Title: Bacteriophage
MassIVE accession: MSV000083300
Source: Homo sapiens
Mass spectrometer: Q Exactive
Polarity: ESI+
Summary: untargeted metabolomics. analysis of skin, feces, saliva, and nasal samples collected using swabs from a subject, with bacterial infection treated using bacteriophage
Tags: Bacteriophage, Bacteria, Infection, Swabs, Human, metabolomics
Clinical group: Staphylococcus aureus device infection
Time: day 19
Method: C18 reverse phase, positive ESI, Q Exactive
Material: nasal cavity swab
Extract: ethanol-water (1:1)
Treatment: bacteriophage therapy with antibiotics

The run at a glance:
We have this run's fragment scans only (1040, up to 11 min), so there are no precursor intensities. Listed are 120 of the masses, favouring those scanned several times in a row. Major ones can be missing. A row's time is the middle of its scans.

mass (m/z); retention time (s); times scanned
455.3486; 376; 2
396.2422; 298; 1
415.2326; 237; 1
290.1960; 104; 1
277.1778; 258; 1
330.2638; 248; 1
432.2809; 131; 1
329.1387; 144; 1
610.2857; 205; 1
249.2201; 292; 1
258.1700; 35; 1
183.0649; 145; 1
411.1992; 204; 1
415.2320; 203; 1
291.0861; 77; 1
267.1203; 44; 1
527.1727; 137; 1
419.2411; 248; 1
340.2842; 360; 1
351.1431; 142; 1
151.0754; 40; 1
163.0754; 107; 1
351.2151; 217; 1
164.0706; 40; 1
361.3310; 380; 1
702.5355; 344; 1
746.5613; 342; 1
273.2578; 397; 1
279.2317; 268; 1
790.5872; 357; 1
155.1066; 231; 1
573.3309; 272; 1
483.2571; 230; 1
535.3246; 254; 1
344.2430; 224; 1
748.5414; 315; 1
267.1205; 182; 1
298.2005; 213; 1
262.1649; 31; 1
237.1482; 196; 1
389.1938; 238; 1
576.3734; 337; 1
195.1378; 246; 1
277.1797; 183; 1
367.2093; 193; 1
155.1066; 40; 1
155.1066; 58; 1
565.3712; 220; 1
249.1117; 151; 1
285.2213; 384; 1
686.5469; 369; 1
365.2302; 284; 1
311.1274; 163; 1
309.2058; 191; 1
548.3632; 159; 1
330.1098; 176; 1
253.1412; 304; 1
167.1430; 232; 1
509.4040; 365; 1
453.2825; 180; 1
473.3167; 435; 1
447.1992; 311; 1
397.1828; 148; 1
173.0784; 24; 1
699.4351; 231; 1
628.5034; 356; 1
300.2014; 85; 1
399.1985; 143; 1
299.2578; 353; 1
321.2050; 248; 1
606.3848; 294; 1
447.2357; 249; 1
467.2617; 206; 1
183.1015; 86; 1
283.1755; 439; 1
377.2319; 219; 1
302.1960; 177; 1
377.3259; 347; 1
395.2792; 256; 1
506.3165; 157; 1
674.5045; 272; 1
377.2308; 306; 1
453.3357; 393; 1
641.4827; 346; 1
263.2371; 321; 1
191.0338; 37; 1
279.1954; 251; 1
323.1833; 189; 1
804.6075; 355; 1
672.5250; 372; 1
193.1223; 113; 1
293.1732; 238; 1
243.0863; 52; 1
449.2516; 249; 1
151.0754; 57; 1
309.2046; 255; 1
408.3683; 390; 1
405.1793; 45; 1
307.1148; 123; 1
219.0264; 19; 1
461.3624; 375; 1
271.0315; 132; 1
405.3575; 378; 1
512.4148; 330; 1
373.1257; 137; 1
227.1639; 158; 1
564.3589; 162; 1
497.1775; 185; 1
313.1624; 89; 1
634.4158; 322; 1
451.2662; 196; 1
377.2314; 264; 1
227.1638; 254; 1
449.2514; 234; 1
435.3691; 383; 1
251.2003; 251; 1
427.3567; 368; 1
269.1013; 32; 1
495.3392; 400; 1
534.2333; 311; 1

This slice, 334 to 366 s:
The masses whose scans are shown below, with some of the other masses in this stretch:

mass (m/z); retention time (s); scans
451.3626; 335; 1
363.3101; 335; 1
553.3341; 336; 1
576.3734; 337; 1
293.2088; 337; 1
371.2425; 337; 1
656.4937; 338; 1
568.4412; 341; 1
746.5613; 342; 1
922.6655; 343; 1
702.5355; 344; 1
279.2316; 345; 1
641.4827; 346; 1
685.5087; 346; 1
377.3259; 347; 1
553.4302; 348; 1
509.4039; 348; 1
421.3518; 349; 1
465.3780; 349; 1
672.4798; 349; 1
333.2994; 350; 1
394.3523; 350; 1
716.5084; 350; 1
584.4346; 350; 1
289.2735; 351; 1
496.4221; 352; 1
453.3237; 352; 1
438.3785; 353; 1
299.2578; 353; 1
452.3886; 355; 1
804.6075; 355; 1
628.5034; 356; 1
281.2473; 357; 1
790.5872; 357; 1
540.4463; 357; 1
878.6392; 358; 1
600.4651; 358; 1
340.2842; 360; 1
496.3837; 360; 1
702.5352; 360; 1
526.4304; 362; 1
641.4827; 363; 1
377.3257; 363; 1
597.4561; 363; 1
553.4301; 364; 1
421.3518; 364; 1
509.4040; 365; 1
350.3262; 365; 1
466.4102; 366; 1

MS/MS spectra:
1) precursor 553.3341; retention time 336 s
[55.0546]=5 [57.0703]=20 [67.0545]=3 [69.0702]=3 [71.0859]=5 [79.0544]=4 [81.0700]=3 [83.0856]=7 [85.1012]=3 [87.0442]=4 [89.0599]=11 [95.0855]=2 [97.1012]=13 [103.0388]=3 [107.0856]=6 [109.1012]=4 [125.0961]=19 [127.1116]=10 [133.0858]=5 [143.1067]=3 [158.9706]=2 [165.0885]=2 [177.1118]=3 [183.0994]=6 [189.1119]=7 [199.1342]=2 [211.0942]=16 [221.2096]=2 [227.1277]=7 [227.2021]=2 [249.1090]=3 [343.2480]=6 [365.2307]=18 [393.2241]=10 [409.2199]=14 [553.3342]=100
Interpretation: Ion formula probably C28H50NaO9+.
Assigned peaks:
- 553.3342 precursor
- 409.2199 C20H34NaO7+
- 393.2241 C20H34NaO6+
- 365.2307 C19H34NaO5+
- 343.2480 C19H35O5+
- 249.1090 C12H18NaO4+
- 227.1277 C12H19O4+
- 211.0942 C9H16NaO4+
- 189.1119 C9H17O4+
- 183.0994 C8H16NaO3+
- 177.1118 C8H17O4+
- 165.0885 C8H14NaO2+
- 143.1067 C8H15O2+
- 133.0858 C6H13O3+
- 127.1116 C8H15O+
- 125.0961 C8H13O+
- 109.1012 C8H13+
- 107.0856 C8H11+
- 103.0388 C4H7O3+
- 97.1012 C7H13+
- 95.0855 C7H11+
- 89.0599 C4H9O2+
- 87.0442 C4H7O2+
- 85.1012 C6H13+
- 83.0856 C6H11+
- 81.0700 C6H9+
- 79.0544 C6H7+
- 71.0859 C5H11+
- 69.0702 C5H9+
- 67.0545 C5H7+
- 57.0703 C4H9+
- 55.0546 C4H7+

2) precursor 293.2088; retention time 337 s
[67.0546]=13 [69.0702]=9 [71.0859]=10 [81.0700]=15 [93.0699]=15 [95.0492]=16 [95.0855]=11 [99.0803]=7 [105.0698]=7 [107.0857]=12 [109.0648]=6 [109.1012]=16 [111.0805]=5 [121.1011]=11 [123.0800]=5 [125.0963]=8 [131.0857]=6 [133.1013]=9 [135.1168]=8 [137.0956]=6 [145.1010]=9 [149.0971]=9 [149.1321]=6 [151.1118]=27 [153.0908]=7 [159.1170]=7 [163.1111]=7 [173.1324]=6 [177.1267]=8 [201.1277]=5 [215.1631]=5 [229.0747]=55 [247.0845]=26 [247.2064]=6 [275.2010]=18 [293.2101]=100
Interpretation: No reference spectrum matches. No confident formula. Small ions: 137.0956 C9H13O+, 125.0963 C8H13O+, 123.0800 C8H11O+, 111.0805 C7H11O+, 109.1012 C8H13+, 99.0803 C6H11O+, 95.0855 C7H11+, 93.0699 C7H9+, 81.0700 C6H9+, 71.0859 C5H11+, 69.0702 C5H9+, 67.0546 C5H7+.

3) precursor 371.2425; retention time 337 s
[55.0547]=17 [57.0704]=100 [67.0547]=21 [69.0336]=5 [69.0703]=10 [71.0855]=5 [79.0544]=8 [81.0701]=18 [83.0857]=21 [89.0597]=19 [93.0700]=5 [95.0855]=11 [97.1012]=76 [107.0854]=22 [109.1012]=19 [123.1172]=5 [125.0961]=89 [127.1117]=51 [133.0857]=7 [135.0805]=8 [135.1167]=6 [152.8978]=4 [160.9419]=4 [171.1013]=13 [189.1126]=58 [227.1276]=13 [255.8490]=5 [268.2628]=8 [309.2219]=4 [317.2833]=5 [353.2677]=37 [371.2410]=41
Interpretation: Ion formula probably C20H35O6+.
Assigned peaks:
- 371.2410 precursor
- 227.1276 C12H19O4+
- 189.1126 C9H17O4+
- 171.1013 C9H15O3+
- 135.1167 C10H15+
- 135.0805 C9H11O+
- 133.0857 C6H13O3+
- 127.1117 C8H15O+
- 125.0961 C8H13O+
- 123.1172 C9H15+
- 109.1012 C8H13+
- 107.0854 C8H11+
- 97.1012 C7H13+
- 95.0855 C7H11+
- 93.0700 C7H9+
- 89.0597 C4H9O2+
- 83.0857 C6H11+
- 81.0701 C6H9+
- 79.0544 C6H7+
- 71.0855 C5H11+
- 69.0703 C5H9+
- 69.0336 C4H5O+
- 67.0547 C5H7+
- 57.0704 C4H9+
- 55.0547 C4H7+

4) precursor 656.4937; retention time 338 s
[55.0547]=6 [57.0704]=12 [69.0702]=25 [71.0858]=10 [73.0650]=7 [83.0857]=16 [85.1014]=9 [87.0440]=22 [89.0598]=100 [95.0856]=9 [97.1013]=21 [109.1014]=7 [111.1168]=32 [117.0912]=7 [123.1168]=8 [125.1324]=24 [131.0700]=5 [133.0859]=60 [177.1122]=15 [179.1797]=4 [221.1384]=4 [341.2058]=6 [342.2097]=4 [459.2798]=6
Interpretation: C33H70NO11+; most likely C33H66O11 as [M+NH4]+. No structure assigned.
Assigned peaks:
- 459.2798 C20H43O11+
- 221.1384 C10H21O5+
- 179.1797 C13H23+
- 177.1122 C8H17O4+
- 133.0859 C6H13O3+
- 131.0700 C6H11O3+
- 125.1324 C9H17+
- 123.1168 C9H15+
- 117.0912 C6H13O2+
- 111.1168 C8H15+
- 109.1014 C8H13+
- 97.1013 C7H13+
- 95.0856 C7H11+
- 89.0598 C4H9O2+
- 87.0440 C4H7O2+
- 85.1014 C6H13+
- 83.0857 C6H11+
- 73.0650 C4H9O+
- 71.0858 C5H11+
- 69.0702 C5H9+
- 57.0704 C4H9+
- 55.0547 C4H7+

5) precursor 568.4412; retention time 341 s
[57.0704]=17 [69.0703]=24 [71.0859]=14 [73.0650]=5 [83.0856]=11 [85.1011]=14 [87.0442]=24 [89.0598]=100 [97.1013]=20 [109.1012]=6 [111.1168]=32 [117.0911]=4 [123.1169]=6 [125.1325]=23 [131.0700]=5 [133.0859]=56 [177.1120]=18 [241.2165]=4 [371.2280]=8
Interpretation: Ion formula probably C29H62NO9+.
Assigned peaks:
- 371.2280 C16H35O9+
- 241.2165 C15H29O2+
- 177.1120 C8H17O4+
- 133.0859 C6H13O3+
- 131.0700 C6H11O3+
- 125.1325 C9H17+
- 123.1169 C9H15+
- 117.0911 C6H13O2+
- 111.1168 C8H15+
- 109.1012 C8H13+
- 97.1013 C7H13+
- 89.0598 C4H9O2+
- 87.0442 C4H7O2+
- 85.1011 C6H13+
- 83.0856 C6H11+
- 73.0650 C4H9O+
- 71.0859 C5H11+
- 69.0703 C5H9+
- 57.0704 C4H9+

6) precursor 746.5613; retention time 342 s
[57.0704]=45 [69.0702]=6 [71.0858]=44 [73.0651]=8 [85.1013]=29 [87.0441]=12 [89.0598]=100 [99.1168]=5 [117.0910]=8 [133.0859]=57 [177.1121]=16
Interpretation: C37H80NO13+; most likely C37H76O13 as [M+NH4]+. No structure assigned. Likely class: Organooxygen compounds.
Assigned peaks:
- 177.1121 C8H17O4+
- 133.0859 C6H13O3+
- 117.0910 C6H13O2+
- 99.1168 C7H15+
- 89.0598 C4H9O2+
- 87.0441 C4H7O2+
- 85.1013 C6H13+
- 73.0651 C4H9O+
- 71.0858 C5H11+
- 69.0702 C5H9+
- 57.0704 C4H9+

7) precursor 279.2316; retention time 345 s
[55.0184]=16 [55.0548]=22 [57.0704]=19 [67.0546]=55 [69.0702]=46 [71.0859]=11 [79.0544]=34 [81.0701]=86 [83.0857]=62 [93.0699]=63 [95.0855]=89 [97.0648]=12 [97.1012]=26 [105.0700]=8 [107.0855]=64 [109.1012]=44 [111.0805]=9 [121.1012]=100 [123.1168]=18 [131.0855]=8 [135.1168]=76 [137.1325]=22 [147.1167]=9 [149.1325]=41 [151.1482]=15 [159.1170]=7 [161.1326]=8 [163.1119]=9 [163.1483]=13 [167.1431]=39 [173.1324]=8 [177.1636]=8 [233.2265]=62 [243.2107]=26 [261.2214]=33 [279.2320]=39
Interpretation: Ion formula C18H31O2+; adduct and structure open.
Assigned peaks:
- 279.2320 precursor
- 261.2214 C18H29O+
- 243.2107 C18H27+
- 233.2265 C17H29+
- 177.1636 C13H21+
- 167.1431 C11H19O+
- 163.1483 C12H19+
- 163.1119 C11H15O+
- 161.1326 C12H17+
- 151.1482 C11H19+
- 149.1325 C11H17+
- 147.1167 C11H15+
- 137.1325 C10H17+
- 135.1168 C10H15+
- 131.0855 C10H11+
- 123.1168 C9H15+
- 121.1012 C9H13+
- 111.0805 C7H11O+
- 109.1012 C8H13+
- 107.0855 C8H11+
- 105.0700 C8H9+
- 97.1012 C7H13+
- 97.0648 C6H9O+
- 95.0855 C7H11+
- 93.0699 C7H9+
- 83.0857 C6H11+
- 81.0701 C6H9+
- 79.0544 C6H7+
- 71.0859 C5H11+
- 69.0702 C5H9+
- 67.0546 C5H7+
- 57.0704 C4H9+
- 55.0548 C4H7+
- 55.0184 C3H3O+

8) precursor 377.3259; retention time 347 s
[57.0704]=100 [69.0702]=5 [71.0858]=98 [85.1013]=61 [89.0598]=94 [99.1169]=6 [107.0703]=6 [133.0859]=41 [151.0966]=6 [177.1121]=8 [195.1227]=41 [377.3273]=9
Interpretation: [M+H]+ of C21H44O5; a weak lead is 2-[2-[2-(2-tridecoxyethoxy)ethoxy]ethoxy]ethanol, CCCCCCCCCCCCCOCCOCCOCCOCCO or something close to it. Likely class: Organooxygen compounds.
Assigned peaks:
- 377.3273 precursor
- 195.1227 C8H19O5+
- 151.0966 C6H15O4+
- 107.0703 C4H11O3+
- 99.1169 C7H15+
- 85.1013 C6H13+
- 71.0858 C5H11+
- 69.0702 C5H9+
- 57.0704 C4H9+

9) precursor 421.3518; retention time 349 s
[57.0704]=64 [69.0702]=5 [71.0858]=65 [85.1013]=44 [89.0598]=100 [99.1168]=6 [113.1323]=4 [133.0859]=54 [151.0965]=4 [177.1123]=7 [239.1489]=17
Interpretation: C23H49O6+; most likely C23H48O6 as [M+H]+. No structure assigned. Likely class: Organooxygen compounds.
Assigned peaks:
- 239.1489 C10H23O6+
- 151.0965 C6H15O4+
- 113.1323 C8H17+
- 99.1168 C7H15+
- 85.1013 C6H13+
- 71.0858 C5H11+
- 69.0702 C5H9+
- 57.0704 C4H9+
Candidates for C23H48O6 [M+H]+, with the chance of each:
- 2-[2-[2-[2-(2-tridecoxyethoxy)ethoxy]ethoxy]ethoxy]ethanol, CCCCCCCCCCCCCOCCOCCOCCOCCOCCO, p=0.48
- other, p=0.52

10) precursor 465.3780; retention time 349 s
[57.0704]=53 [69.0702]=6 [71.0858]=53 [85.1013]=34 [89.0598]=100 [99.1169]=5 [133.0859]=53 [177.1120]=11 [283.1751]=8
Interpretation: C25H53O7+; most likely C25H52O7 as [M+H]+. No structure assigned. Likely class: Organooxygen compounds.
Assigned peaks:
- 283.1751 C12H27O7+
- 99.1169 C7H15+
- 85.1013 C6H13+
- 71.0858 C5H11+
- 69.0702 C5H9+
- 57.0704 C4H9+

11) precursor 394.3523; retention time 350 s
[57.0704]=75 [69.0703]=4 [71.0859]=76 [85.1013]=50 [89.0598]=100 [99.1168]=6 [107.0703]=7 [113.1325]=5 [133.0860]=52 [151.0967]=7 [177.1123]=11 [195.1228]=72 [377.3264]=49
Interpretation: Elutes with scan 8, and together they fit one molecule, C21H44O5, as [M+H]+ there and [M+NH4]+ here. That would make the ion C21H48NO5+.
Assigned peaks:
- 377.3264 C21H45O5+
- 195.1228 C8H19O5+
- 151.0967 C6H15O4+
- 113.1325 C8H17+
- 107.0703 C4H11O3+
- 99.1168 C7H15+
- 85.1013 C6H13+
- 71.0859 C5H11+
- 69.0703 C5H9+
- 57.0704 C4H9+

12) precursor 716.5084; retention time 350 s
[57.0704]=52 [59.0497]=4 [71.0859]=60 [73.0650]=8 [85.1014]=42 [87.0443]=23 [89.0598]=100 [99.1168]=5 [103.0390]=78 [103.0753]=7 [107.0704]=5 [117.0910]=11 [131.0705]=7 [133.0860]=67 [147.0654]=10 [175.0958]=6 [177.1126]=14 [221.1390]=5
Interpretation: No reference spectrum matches. No confident formula. Small ions: 147.0654 C6H11O4+, 133.0860 C6H13O3+, 131.0705 C6H11O3+, 117.0910 C6H13O2+, 107.0704 C4H11O3+, 103.0753 C5H11O2+, 103.0390 C4H7O3+, 99.1168 C7H15+, 89.0598 C4H9O2+, 87.0443 C4H7O2+, 85.1014 C6H13+, 73.0650 C4H9O+, 71.0859 C5H11+, 57.0704 C4H9+.

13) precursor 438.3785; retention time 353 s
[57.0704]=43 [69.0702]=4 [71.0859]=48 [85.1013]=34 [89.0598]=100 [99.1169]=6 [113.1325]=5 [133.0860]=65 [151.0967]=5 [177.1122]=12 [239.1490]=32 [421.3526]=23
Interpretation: Comes out with scan 9, and together they fit one molecule, C23H48O6, as [M+H]+ there and [M+NH4]+ here. So this ion is probably C23H52NO6+.
Assigned peaks:
- 421.3526 C23H49O6+
- 239.1490 C10H23O6+
- 151.0967 C6H15O4+
- 113.1325 C8H17+
- 99.1169 C7H15+
- 85.1013 C6H13+
- 71.0859 C5H11+
- 69.0702 C5H9+
- 57.0704 C4H9+

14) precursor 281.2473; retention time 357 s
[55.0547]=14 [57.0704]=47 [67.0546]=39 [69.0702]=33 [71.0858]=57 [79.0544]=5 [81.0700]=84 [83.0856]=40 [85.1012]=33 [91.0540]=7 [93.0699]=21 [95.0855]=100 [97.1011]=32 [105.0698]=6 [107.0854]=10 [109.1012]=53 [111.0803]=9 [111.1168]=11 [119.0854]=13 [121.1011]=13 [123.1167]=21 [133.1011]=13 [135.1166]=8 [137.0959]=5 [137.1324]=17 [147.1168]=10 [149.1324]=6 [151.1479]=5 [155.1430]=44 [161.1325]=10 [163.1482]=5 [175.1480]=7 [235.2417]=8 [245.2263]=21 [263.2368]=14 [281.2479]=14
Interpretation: Ion formula C18H33O2+; adduct and structure open.
Assigned peaks:
- 281.2479 precursor
- 263.2368 C18H31O+
- 245.2263 C18H29+
- 235.2417 C17H31+
- 163.1482 C12H19+
- 155.1430 C10H19O+
- 151.1479 C11H19+
- 149.1324 C11H17+
- 147.1168 C11H15+
- 137.1324 C10H17+
- 137.0959 C9H13O+
- 135.1166 C10H15+
- 133.1011 C10H13+
- 123.1167 C9H15+
- 121.1011 C9H13+
- 119.0854 C9H11+
- 111.1168 C8H15+
- 111.0803 C7H11O+
- 109.1012 C8H13+
- 107.0854 C8H11+
- 105.0698 C8H9+
- 97.1011 C7H13+
- 95.0855 C7H11+
- 93.0699 C7H9+
- 91.0540 C7H7+
- 85.1012 C6H13+
- 83.0856 C6H11+
- 81.0700 C6H9+
- 79.0544 C6H7+
- 71.0858 C5H11+
- 69.0702 C5H9+
- 67.0546 C5H7+
- 57.0704 C4H9+
- 55.0547 C4H7+

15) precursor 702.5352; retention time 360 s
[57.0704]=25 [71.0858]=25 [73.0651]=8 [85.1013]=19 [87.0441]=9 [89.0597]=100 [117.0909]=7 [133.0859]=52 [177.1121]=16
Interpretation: C35H76NO12+; most likely C35H72O12 as [M+NH4]+. No structure assigned. Likely class: Organooxygen compounds.
Assigned peaks:
- 177.1121 C8H17O4+
- 133.0859 C6H13O3+
- 117.0909 C6H13O2+
- 89.0597 C4H9O2+
- 87.0441 C4H7O2+
- 85.1013 C6H13+
- 73.0651 C4H9O+
- 71.0858 C5H11+
- 57.0704 C4H9+

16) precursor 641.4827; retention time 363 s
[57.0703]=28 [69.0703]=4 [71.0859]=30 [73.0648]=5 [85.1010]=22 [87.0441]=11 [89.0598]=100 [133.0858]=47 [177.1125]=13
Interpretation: C33H69O11+; most likely C33H68O11 as [M+H]+. No structure assigned. Likely class: Organooxygen compounds.
Assigned peaks:
- 177.1125 C8H17O4+
- 133.0858 C6H13O3+
- 89.0598 C4H9O2+
- 87.0441 C4H7O2+
- 85.1010 C6H13+
- 73.0648 C4H9O+
- 71.0859 C5H11+
- 69.0703 C5H9+
- 57.0703 C4H9+

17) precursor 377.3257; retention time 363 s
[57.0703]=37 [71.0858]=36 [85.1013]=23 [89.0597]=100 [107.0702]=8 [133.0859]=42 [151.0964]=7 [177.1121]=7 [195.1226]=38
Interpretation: Ion formula C21H45O5+; adduct and structure open. Likely class: Organooxygen compounds.
Assigned peaks:
- 195.1226 C8H19O5+
- 151.0964 C6H15O4+
- 107.0702 C4H11O3+
- 85.1013 C6H13+
- 71.0858 C5H11+
- 57.0703 C4H9+

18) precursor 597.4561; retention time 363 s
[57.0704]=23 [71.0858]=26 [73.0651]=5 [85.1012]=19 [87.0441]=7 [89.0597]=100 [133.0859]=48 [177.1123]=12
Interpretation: Ion formula C31H65O10+; adduct and structure open. Likely class: Organooxygen compounds.
Assigned peaks:
- 177.1123 C8H17O4+
- 133.0859 C6H13O3+
- 89.0597 C4H9O2+
- 87.0441 C4H7O2+
- 85.1012 C6H13+
- 73.0651 C4H9O+
- 71.0858 C5H11+
- 57.0704 C4H9+

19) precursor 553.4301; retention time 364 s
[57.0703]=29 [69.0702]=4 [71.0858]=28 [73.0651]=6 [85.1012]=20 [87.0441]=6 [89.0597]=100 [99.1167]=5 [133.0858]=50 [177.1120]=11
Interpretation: Ion formula C29H61O9+; adduct and structure open.
Assigned peaks:
- 177.1120 C8H17O4+
- 133.0858 C6H13O3+
- 99.1167 C7H15+
- 89.0597 C4H9O2+
- 87.0441 C4H7O2+
- 85.1012 C6H13+
- 73.0651 C4H9O+
- 71.0858 C5H11+
- 69.0702 C5H9+
- 57.0703 C4H9+

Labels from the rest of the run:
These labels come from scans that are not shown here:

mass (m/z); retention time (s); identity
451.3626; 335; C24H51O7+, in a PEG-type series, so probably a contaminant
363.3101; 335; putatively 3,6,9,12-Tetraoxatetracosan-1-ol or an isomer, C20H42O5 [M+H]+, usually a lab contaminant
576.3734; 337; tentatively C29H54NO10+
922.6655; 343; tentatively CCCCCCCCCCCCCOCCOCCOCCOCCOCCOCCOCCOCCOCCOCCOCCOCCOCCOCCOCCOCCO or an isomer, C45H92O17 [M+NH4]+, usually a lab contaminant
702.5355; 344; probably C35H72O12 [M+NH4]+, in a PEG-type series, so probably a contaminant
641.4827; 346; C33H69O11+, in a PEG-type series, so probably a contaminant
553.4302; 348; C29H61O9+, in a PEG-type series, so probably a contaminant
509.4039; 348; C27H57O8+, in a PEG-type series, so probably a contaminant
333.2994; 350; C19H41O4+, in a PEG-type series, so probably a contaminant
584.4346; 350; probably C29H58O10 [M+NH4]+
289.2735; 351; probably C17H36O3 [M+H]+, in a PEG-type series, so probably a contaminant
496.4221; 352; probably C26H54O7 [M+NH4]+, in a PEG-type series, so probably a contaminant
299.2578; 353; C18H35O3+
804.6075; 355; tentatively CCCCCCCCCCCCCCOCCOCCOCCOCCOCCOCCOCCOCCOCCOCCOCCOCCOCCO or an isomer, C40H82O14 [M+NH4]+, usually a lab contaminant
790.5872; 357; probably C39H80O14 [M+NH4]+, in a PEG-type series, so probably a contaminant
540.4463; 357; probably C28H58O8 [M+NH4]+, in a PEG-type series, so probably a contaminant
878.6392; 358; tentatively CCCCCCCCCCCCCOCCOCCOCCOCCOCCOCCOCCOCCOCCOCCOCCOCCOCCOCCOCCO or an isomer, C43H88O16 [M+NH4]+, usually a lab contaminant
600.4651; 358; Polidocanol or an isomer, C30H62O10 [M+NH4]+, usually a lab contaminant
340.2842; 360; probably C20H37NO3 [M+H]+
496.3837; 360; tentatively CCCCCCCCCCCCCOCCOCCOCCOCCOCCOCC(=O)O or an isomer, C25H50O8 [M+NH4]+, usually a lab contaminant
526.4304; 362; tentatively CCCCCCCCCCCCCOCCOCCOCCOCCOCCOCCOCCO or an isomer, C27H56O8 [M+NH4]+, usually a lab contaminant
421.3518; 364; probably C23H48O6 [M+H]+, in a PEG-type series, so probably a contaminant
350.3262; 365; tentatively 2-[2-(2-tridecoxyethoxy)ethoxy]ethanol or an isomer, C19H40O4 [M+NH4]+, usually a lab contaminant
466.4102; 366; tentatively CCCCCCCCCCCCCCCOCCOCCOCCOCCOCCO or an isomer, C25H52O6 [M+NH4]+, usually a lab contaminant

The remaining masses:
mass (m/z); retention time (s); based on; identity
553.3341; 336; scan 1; tentatively C28H50NaO9+
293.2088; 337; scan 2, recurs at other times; unknown (perhaps background, or a peak's tail)
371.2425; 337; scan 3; tentatively C20H35O6+
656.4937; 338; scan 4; probably C33H66O11 [M+NH4]+
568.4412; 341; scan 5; tentatively C29H62NO9+
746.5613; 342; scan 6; probably C37H76O13 [M+NH4]+, in a PEG-type series, so probably a contaminant
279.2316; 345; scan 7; C18H31O2+
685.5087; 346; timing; probably [M+H]+ of the molecule that gives 702.5355 (C35H72O12), in a PEG-type series, so probably a contaminant
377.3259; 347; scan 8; tentatively 2-[2-[2-(2-tridecoxyethoxy)ethoxy]ethoxy]ethanol or an isomer, C21H44O5 [M+H]+, usually a lab contaminant
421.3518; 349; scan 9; probably C23H48O6 [M+H]+, in a PEG-type series, so probably a contaminant
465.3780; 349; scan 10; probably C25H52O7 [M+H]+, in a PEG-type series, so probably a contaminant
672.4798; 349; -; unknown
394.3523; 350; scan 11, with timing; probably [M+NH4]+ of the molecule that gives 377.3259 (C21H44O5), usually a lab contaminant
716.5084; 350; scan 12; unknown
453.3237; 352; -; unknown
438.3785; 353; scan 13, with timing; probably [M+NH4]+ of the molecule that gives 421.3518 (C23H48O6), in a PEG-type series, so probably a contaminant
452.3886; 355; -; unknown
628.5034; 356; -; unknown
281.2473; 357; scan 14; C18H33O2+
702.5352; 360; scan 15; probably C35H72O12 [M+NH4]+, in a PEG-type series, so probably a contaminant
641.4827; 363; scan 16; probably C33H68O11 [M+H]+, in a PEG-type series, so probably a contaminant
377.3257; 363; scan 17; C21H45O5+, in a PEG-type series, so probably a contaminant
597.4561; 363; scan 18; C31H65O10+, in a PEG-type series, so probably a contaminant
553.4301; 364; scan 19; C29H61O9+, in a PEG-type series, so probably a contaminant
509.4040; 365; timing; probably [M+H]+ of the molecule that gives 526.4304 (tentatively CCCCCCCCCCCCCOCCOCCOCCOCCOCCOCCOCCO or an isomer), usually a lab contaminant

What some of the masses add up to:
- At 344 s, 2 masses probably come from one molecule, C35H72O12, in a PEG-type series, so probably a contaminant: 702.5355 [M+NH4]+ and 685.5087 [M+H]+.
- At 347 s, 2 masses probably come from one molecule, tentatively 2-[2-[2-(2-tridecoxyethoxy)ethoxy]ethoxy]ethanol or an isomer (C21H44O5), usually a lab contaminant: 377.3259 [M+H]+ and 394.3523 [M+NH4]+.
- At 349 s, 2 masses probably come from one molecule, C23H48O6, in a PEG-type series, so probably a contaminant: 421.3518 [M+H]+ and 438.3785 [M+NH4]+.
- At 362 s, 2 masses probably come from one molecule, tentatively CCCCCCCCCCCCCOCCOCCOCCOCCOCCOCCOCCO or an isomer (C27H56O8), usually a lab contaminant: 526.4304 [M+NH4]+ and 509.4040 [M+H]+.